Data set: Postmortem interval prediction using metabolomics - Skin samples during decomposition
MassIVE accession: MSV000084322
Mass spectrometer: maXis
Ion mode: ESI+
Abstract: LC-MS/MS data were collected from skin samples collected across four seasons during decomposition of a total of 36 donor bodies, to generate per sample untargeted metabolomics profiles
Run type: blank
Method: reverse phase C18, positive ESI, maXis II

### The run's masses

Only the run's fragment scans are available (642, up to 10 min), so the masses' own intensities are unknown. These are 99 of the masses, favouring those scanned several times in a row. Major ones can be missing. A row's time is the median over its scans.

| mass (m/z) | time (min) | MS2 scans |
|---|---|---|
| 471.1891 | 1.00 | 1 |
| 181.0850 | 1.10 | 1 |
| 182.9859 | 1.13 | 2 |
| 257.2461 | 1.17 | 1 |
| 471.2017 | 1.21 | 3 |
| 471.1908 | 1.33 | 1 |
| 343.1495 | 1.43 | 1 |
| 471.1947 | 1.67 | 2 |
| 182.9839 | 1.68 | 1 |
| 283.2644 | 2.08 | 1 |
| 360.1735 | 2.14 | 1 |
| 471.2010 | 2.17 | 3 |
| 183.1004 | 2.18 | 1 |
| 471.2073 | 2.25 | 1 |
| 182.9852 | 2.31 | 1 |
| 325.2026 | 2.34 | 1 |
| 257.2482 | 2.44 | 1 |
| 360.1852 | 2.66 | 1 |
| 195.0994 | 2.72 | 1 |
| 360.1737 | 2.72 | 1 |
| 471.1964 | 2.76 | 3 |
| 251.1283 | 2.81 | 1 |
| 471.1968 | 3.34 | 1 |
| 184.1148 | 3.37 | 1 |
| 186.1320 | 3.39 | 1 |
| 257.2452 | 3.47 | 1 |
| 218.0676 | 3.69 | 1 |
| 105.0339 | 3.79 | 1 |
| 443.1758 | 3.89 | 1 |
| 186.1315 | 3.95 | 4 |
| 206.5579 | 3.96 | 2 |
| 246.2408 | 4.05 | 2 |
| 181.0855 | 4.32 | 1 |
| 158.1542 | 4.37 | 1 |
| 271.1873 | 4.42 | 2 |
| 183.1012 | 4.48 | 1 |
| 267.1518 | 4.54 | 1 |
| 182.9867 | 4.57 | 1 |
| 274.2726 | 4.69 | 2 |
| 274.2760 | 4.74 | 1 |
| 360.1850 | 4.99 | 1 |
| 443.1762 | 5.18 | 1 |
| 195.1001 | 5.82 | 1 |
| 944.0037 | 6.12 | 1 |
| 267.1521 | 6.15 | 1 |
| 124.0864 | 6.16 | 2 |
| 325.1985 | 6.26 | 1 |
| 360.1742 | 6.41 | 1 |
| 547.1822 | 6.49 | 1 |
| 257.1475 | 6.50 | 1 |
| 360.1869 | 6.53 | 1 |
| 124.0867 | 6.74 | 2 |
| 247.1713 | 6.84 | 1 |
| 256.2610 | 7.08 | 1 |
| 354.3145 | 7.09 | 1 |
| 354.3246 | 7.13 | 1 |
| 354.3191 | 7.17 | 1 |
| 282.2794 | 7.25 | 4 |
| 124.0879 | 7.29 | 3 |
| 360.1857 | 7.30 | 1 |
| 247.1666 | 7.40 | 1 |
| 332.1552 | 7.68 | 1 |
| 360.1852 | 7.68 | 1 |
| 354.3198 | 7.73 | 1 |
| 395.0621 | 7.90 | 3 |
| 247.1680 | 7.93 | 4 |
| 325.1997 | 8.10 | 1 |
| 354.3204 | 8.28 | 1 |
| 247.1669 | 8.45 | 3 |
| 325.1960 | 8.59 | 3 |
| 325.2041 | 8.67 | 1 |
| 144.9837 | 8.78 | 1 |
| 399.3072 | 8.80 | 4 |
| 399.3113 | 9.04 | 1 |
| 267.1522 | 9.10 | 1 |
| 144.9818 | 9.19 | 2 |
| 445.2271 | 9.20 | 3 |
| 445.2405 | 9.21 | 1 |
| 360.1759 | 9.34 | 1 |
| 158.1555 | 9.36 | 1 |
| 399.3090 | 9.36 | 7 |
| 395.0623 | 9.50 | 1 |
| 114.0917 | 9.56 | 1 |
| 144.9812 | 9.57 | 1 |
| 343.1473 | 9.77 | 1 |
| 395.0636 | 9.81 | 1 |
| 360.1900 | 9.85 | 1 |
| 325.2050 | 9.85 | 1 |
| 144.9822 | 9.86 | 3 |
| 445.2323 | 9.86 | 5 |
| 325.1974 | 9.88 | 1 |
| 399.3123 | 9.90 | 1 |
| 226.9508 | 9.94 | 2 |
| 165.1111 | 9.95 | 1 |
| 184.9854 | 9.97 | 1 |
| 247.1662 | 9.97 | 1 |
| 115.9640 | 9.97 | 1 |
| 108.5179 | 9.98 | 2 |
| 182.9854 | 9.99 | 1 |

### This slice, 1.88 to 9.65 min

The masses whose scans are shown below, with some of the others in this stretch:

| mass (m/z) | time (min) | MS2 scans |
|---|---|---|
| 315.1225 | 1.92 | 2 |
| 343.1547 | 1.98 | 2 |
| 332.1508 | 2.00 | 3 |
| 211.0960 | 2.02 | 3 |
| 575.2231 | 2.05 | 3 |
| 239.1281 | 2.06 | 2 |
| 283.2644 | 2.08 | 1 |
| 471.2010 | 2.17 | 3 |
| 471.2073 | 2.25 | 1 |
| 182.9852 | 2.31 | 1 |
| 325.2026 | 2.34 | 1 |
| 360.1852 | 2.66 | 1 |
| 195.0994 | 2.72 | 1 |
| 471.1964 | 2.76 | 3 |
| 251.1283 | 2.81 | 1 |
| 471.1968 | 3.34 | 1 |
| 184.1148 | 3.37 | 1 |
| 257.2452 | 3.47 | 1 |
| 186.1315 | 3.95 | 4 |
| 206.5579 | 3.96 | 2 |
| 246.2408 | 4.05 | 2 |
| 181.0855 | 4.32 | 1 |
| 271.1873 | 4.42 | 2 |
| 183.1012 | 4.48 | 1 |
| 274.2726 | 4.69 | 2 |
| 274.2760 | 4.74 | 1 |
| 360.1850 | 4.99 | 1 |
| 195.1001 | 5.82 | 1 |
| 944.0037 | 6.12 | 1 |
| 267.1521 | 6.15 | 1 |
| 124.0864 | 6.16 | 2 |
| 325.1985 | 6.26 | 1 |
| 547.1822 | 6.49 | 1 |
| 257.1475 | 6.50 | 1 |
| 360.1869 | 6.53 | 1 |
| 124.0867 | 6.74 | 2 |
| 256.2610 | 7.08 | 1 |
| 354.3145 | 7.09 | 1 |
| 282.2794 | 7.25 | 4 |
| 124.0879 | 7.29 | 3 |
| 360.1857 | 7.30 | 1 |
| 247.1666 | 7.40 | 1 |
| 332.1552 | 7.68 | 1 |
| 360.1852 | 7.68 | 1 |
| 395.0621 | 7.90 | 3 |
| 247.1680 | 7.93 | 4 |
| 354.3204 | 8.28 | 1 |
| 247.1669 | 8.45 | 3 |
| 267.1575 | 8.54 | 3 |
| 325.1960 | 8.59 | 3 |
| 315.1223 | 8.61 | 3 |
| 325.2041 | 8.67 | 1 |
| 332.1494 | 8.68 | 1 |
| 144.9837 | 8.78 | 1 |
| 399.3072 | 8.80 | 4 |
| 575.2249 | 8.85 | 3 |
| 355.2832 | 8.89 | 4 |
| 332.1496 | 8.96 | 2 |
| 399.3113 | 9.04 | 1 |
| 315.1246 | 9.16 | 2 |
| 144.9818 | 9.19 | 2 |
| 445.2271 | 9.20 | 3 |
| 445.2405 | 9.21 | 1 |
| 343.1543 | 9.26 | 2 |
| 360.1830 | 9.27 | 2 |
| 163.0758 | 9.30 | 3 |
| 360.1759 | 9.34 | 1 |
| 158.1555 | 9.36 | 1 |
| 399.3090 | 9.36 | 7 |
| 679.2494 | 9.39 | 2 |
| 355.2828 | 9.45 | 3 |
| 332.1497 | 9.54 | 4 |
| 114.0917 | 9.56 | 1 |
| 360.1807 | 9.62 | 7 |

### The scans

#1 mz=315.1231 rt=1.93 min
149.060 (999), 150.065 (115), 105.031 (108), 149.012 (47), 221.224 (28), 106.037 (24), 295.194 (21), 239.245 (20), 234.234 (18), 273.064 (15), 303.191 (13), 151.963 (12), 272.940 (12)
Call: Likely Diethylene glycol dibenzoate, O=C(OCCOCCOC(=O)c1ccccc1)c1ccccc1 (C18H18O5, [M+H]+).
Annotated peaks: 149.060 C9H9O2+ (*CCOC(=O)c1ccccc1)
Ranked candidates for C18H18O5 [M+H]+: Diethylene glycol dibenzoate, O=C(OCCOCCOC(=O)c1ccccc1)c1ccccc1 0.88; something else 0.12

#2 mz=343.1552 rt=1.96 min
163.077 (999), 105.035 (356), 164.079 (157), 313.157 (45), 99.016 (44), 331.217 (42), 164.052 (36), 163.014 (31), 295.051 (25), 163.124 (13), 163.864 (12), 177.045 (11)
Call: Likely Di(propylene glycol) dibenzoate, CC(COCC(C)OC(=O)c1ccccc1)OC(=O)c1ccccc1 or a close isomer (C20H22O5, [M+H]+). Likely class: Benzene and substituted derivatives. This scan alone may not settle the call.
Annotated peaks: 105.035 C7H5O+; 163.077 C10H11O2+
Ranked candidates for C20H22O5 [M+H]+: Di(propylene glycol) dibenzoate, CC(COCC(C)OC(=O)c1ccccc1)OC(=O)c1ccccc1 0.39; 2-(2-benzoyloxypropoxy)propyl benzoate, CC(COC(=O)c1ccccc1)OCC(C)OC(=O)c1ccccc1 0.09; 3-(3-benzoyloxypropoxy)propyl benzoate, O=C(OCCCOCCCOC(=O)c1ccccc1)c1ccccc1 0.08; 2-(1-benzoyloxypropan-2-yloxy)propyl benzoate, CC(COC(=O)c1ccccc1)OC(C)COC(=O)c1ccccc1 0.07; something else 0.37

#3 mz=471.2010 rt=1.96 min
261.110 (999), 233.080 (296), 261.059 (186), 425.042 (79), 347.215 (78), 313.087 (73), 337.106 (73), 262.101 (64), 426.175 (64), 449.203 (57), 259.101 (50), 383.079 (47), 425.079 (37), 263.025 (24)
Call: Likely formula C24H32O8 ([M+Na]+, ion C24H32NaO8+). This scan alone may not settle the call.
Annotated peaks: 313.087 C12H18NaO8+; 337.106 C18H18NaO5+

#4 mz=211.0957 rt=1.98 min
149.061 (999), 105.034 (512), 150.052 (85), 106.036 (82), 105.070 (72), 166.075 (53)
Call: Likely 2-(2-Hydroxyethoxy)ethyl benzoate, O=C(OCCOCCO)c1ccccc1 (C11H14O4, [M+H]+).
Annotated peaks: 105.034 C7H5O+ benzoyl; 105.070 C8H9+; 149.061 C9H9O2+ (*CCOC(=O)c1ccccc1)
Ranked candidates for C11H14O4 [M+H]+: 2-(2-Hydroxyethoxy)ethyl benzoate, O=C(OCCOCCO)c1ccccc1 0.75; something else 0.25

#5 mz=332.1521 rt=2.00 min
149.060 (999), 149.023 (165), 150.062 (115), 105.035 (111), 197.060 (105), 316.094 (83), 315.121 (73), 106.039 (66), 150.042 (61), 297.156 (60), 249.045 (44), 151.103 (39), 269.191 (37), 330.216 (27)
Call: Likely Diethylene glycol dibenzoate, O=C(OCCOCCOC(=O)c1ccccc1)c1ccccc1 (C18H18O5, [M+NH4]+). This scan alone may not settle the call.
Annotated peaks: 105.035 C7H5O+ benzoyl; 149.023 C8H5O3+; 149.060 C9H9O2+ (*CCOC(=O)c1ccccc1); 197.060 C13H9O2+; 315.121 C18H19O5+ (NH3 lost)
Ranked candidates for C18H18O5 [M+NH4]+: Diethylene glycol dibenzoate, O=C(OCCOCCOC(=O)c1ccccc1)c1ccccc1 0.79; something else 0.21

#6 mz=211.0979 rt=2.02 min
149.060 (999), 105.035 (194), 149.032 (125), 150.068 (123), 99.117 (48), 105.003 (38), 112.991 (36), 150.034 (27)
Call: Likely 2-(2-Hydroxyethoxy)ethyl benzoate, O=C(OCCOCCO)c1ccccc1 (C11H14O4, [M+H]+).
Annotated peaks: 149.060 C9H9O2+ (*CCOC(=O)c1ccccc1)
Ranked candidates for C11H14O4 [M+H]+: 2-(2-Hydroxyethoxy)ethyl benzoate, O=C(OCCOCCO)c1ccccc1 0.74; something else 0.26

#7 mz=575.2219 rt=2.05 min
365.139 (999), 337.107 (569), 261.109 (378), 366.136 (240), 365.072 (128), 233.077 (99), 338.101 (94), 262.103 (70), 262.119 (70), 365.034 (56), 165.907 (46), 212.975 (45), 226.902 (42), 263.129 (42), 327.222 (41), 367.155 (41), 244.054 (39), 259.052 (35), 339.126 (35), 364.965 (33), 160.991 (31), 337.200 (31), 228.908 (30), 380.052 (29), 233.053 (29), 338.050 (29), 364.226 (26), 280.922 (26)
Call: Likely formula C31H36O9 ([M+Na]+, ion C31H36NaO9+).
Annotated peaks: 233.077 C11H14NaO4+; 263.129 C15H19O4+

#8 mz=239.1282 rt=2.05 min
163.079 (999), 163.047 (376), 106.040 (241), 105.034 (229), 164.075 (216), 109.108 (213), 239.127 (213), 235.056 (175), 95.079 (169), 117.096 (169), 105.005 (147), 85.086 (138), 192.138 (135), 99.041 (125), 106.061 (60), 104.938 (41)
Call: Composition C13H19O4+; not identified further. This scan alone may not settle the call. Much of the strong signal is not assigned to this ion.

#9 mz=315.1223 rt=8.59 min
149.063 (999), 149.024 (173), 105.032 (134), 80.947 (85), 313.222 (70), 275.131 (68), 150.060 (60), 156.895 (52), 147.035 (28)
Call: Composition C18H19O5+; not identified further. This scan alone may not settle the call. Much of the strong signal is not assigned to this ion.

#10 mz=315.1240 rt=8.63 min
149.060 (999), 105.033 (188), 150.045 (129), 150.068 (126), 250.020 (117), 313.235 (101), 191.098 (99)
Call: Likely Diethylene glycol dibenzoate, O=C(OCCOCCOC(=O)c1ccccc1)c1ccccc1 (C18H18O5, [M+H]+).
Annotated peaks: 105.033 C7H5O+ benzoyl; 149.060 C9H9O2+ (*CCOC(=O)c1ccccc1)
Ranked candidates for C18H18O5 [M+H]+: Diethylene glycol dibenzoate, O=C(OCCOCCOC(=O)c1ccccc1)c1ccccc1 0.87; something else 0.13

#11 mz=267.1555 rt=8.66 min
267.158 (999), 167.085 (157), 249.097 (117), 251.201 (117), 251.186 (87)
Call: Tentative composition C15H23O4+. This scan alone may not settle the call.

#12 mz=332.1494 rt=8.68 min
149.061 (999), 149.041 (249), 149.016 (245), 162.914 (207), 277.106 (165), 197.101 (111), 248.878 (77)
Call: Likely formula C18H18O5 ([M+NH4]+, ion C18H22NO5+). This scan alone may not settle the call.
Annotated peaks: 149.061 C9H9O2+; 277.106 C15H17O5+ (C3H5N lost)
Ranked candidates for C18H18O5 [M+NH4]+: Diethylene glycol dibenzoate, O=C(OCCOCCOC(=O)c1ccccc1)c1ccccc1 0.32; something else 0.68

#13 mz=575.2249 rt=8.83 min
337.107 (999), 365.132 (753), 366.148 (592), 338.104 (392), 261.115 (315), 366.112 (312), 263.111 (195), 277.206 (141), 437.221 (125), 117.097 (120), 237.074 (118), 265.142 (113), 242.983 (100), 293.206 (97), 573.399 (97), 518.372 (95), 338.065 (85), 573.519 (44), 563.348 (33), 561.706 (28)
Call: Likely formula C31H36O9 ([M+Na]+, ion C31H36NaO9+). This scan alone may not settle the call.
Annotated peaks: 365.132 C20H22NaO5+; 437.221 C23H33O8+

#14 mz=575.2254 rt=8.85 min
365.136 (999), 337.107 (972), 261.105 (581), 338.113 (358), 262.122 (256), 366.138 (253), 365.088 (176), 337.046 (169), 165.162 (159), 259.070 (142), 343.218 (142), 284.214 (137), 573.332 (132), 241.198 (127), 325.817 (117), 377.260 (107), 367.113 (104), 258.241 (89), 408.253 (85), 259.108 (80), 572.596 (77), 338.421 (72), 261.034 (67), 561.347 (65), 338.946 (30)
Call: Likely formula C31H36O9 ([M+Na]+, ion C31H36NaO9+).
Annotated peaks: 241.198 C18H25+; 259.070 C16H12NaO2+; 259.108 C17H16NaO+; 367.113 C19H20NaO6+

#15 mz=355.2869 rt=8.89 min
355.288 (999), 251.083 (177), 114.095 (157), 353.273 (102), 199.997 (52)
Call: Tentative composition C21H39O4+. This scan alone may not settle the call.

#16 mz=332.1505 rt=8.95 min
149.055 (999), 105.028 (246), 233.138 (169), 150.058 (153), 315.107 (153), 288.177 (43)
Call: Composition C18H22NO5+; not identified further. This scan alone may not settle the call. Much of the strong signal is not assigned to this ion.

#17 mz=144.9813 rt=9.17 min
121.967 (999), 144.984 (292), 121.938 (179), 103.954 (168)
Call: Tentative composition C2H7ClO3P+. Much of the strong signal is not assigned to this ion.

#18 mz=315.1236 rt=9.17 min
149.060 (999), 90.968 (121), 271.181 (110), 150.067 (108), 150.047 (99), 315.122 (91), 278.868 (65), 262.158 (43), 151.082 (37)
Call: Likely formula C18H18O5 ([M+H]+, ion C18H19O5+). This scan alone may not settle the call.
Annotated peaks: 149.060 C9H9O2+; 315.122 precursor
Ranked candidates for C18H18O5 [M+H]+: Diethylene glycol dibenzoate, O=C(OCCOCCOC(=O)c1ccccc1)c1ccccc1 0.21; something else 0.79

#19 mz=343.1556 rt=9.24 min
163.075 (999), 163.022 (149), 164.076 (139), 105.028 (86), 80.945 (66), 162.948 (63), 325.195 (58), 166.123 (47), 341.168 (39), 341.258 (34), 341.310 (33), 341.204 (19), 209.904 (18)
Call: Likely Di(propylene glycol) dibenzoate, CC(COCC(C)OC(=O)c1ccccc1)OC(=O)c1ccccc1 (C20H22O5, [M+H]+). This scan alone may not settle the call.
Annotated peaks: 163.075 C10H11O2+ (*CC(C)OC(=O)c1ccccc1)
Ranked candidates for C20H22O5 [M+H]+: Di(propylene glycol) dibenzoate, CC(COCC(C)OC(=O)c1ccccc1)OC(=O)c1ccccc1 0.77; something else 0.23

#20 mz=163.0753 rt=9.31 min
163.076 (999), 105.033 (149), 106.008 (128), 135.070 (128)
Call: Composition C10H11O2+; not identified further. This scan alone may not settle the call.

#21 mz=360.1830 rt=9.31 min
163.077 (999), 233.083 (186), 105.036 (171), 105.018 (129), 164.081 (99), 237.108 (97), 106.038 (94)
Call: Tentatively Di(propylene glycol) dibenzoate, CC(COCC(C)OC(=O)c1ccccc1)OC(=O)c1ccccc1 (C20H22O5, [M+NH4]+). Likely class: Benzene and substituted derivatives.
Annotated peaks: 105.018 C3H5O4+; 163.077 C10H11O2+; 233.083 C13H13O4+
Ranked candidates for C20H22O5 [M+NH4]+: Di(propylene glycol) dibenzoate, CC(COCC(C)OC(=O)c1ccccc1)OC(=O)c1ccccc1 0.61; 2-(2-benzoyloxypropoxy)propyl benzoate, CC(COC(=O)c1ccccc1)OCC(C)OC(=O)c1ccccc1 0.14; 2-(1-benzoyloxypropan-2-yloxy)propyl benzoate, CC(COC(=O)c1ccccc1)OC(C)COC(=O)c1ccccc1 0.06; 3-(3-benzoyloxypropoxy)propyl benzoate, O=C(OCCCOCCCOC(=O)c1ccccc1)c1ccccc1 0.04; something else 0.15

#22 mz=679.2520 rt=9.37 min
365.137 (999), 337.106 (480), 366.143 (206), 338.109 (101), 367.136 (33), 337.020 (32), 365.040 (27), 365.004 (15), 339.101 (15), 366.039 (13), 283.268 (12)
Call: Candidate ion formulas, none certain: C40H39O10+ 0.17.

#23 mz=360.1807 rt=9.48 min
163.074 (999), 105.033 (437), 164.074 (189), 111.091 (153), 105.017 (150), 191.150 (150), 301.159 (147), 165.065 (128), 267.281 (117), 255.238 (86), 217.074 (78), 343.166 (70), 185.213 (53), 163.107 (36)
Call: Likely Di(propylene glycol) dibenzoate, CC(COCC(C)OC(=O)c1ccccc1)OC(=O)c1ccccc1 or a close isomer (C20H22O5, [M+NH4]+). This scan alone may not settle the call.
Annotated peaks: 105.017 C3H5O4+; 105.033 C7H5O+; 163.074 C10H11O2+
Ranked candidates for C20H22O5 [M+NH4]+: Di(propylene glycol) dibenzoate, CC(COCC(C)OC(=O)c1ccccc1)OC(=O)c1ccccc1 0.46; 2-(2-benzoyloxypropoxy)propyl benzoate, CC(COC(=O)c1ccccc1)OCC(C)OC(=O)c1ccccc1 0.19; 2-(1-benzoyloxypropan-2-yloxy)propyl benzoate, CC(COC(=O)c1ccccc1)OC(C)COC(=O)c1ccccc1 0.09; 3-(3-benzoyloxypropoxy)propyl benzoate, O=C(OCCCOCCCOC(=O)c1ccccc1)c1ccccc1 0.08; something else 0.18

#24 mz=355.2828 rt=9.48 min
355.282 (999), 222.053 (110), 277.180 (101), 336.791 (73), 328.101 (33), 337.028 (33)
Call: Tentative composition C21H39O4+. This scan alone may not settle the call.

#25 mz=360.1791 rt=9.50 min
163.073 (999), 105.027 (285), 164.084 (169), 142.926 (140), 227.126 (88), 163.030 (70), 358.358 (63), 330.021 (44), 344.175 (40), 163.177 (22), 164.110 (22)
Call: Composition C20H26NO5+; not identified further. This scan alone may not settle the call. Much of the strong signal is not assigned to this ion.

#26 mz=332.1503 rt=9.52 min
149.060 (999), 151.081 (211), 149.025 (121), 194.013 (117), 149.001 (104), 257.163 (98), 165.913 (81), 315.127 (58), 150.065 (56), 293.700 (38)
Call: Tentative composition C18H22NO5+.
Annotated peaks: 149.025 C8H5O3+; 149.060 C9H9O2+

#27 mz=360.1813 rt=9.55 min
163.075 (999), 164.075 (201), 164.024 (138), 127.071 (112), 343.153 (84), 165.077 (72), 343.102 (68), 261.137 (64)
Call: Tentative composition C20H26NO5+. This scan alone may not settle the call.
Annotated peaks: 163.075 C10H11O2+; 343.153 C20H23O5+ (NH3 lost)

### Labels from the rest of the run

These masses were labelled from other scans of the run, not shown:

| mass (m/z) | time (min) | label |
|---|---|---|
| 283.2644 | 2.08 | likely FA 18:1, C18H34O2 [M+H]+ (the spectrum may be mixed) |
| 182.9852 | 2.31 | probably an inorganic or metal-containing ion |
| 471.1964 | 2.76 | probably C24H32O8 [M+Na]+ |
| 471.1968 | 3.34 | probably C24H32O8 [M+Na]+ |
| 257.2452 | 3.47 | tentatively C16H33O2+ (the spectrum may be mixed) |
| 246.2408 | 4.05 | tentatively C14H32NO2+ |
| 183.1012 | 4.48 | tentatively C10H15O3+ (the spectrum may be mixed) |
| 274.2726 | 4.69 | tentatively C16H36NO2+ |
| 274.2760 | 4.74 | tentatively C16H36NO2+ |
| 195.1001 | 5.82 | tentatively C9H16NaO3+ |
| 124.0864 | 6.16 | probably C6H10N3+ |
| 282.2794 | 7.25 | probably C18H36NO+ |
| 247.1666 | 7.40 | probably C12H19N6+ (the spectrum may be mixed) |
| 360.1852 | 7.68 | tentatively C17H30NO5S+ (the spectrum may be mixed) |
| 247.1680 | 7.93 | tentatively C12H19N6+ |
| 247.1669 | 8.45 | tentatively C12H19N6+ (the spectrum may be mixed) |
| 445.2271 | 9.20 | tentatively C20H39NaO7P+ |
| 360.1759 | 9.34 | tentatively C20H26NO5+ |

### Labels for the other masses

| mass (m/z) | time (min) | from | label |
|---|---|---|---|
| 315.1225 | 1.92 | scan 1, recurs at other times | likely Diethylene glycol dibenzoate, C18H18O5 [M+H]+, usually a lab contaminant (perhaps background, or a peak's tail) |
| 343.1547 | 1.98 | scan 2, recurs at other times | likely Di(propylene glycol) dibenzoate or an isomer, C20H22O5 [M+H]+, usually a lab contaminant (perhaps background, or a peak's tail) |
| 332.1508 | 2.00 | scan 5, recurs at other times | likely Diethylene glycol dibenzoate, C18H18O5 [M+NH4]+, usually a lab contaminant (perhaps background, or a peak's tail) |
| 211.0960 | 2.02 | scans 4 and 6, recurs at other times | likely 2-(2-Hydroxyethoxy)ethyl benzoate, C11H14O4 [M+H]+, usually a lab contaminant (perhaps background, or a peak's tail) |
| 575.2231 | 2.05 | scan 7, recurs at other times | probably C31H36O9 [M+Na]+ (perhaps background, or a peak's tail) |
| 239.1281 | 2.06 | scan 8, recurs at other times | probably C13H19O4+ (the spectrum may be mixed) (perhaps background, or a peak's tail) |
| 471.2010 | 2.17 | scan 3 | probably C24H32O8 [M+Na]+ |
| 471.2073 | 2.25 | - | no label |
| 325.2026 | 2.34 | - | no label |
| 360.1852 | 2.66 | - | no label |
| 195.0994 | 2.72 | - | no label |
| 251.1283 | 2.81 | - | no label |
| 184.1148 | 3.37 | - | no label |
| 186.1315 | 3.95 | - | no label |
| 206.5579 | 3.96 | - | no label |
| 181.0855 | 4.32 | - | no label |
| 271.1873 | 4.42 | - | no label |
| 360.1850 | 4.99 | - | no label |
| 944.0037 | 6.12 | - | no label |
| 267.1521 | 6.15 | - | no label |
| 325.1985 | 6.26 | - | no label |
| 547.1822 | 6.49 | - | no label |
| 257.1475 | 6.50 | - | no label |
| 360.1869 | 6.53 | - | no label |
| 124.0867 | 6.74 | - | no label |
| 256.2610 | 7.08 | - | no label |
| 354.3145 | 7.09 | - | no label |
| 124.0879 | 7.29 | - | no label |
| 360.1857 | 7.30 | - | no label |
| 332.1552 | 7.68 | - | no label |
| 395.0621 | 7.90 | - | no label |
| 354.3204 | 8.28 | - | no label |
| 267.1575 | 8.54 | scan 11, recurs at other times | tentatively C15H23O4+ (perhaps background, or a peak's tail) |
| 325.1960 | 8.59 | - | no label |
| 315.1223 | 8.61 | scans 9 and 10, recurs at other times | likely Diethylene glycol dibenzoate, C18H18O5 [M+H]+, usually a lab contaminant (perhaps background, or a peak's tail) |
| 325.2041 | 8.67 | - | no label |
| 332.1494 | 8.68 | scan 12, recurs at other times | probably C18H18O5 [M+NH4]+ (perhaps background, or a peak's tail) |
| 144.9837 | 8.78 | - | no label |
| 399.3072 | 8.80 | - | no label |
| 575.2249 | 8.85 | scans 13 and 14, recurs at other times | probably C31H36O9 [M+Na]+ (perhaps background, or a peak's tail) |
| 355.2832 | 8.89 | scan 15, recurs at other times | tentatively C21H39O4+ (perhaps background, or a peak's tail) |
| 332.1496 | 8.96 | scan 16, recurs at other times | probably C18H22NO5+ (the spectrum may be mixed) (perhaps background, or a peak's tail) |
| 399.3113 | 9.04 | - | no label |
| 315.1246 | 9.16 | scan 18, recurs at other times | probably C18H18O5 [M+H]+ (perhaps background, or a peak's tail) |
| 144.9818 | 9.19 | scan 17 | tentatively C2H7ClO3P+ (the spectrum may be mixed) |
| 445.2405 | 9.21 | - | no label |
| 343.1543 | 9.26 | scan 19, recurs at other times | likely Di(propylene glycol) dibenzoate, C20H22O5 [M+H]+, usually a lab contaminant (perhaps background, or a peak's tail) |
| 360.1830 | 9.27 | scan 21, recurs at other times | tentatively Di(propylene glycol) dibenzoate, C20H22O5 [M+NH4]+, usually a lab contaminant (perhaps background, or a peak's tail) |
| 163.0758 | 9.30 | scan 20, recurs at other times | probably C10H11O2+ (perhaps background, or a peak's tail) |
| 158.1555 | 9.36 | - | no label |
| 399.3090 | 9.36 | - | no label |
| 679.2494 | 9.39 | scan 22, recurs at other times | no label (perhaps background, or a peak's tail) |
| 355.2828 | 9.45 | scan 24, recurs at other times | tentatively C21H39O4+ (perhaps background, or a peak's tail) |
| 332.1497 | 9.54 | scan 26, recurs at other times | tentatively C18H22NO5+ (perhaps background, or a peak's tail) |
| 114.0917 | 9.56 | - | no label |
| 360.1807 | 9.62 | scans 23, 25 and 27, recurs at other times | likely Di(propylene glycol) dibenzoate or an isomer, C20H22O5 [M+NH4]+, usually a lab contaminant (perhaps background, or a peak's tail) |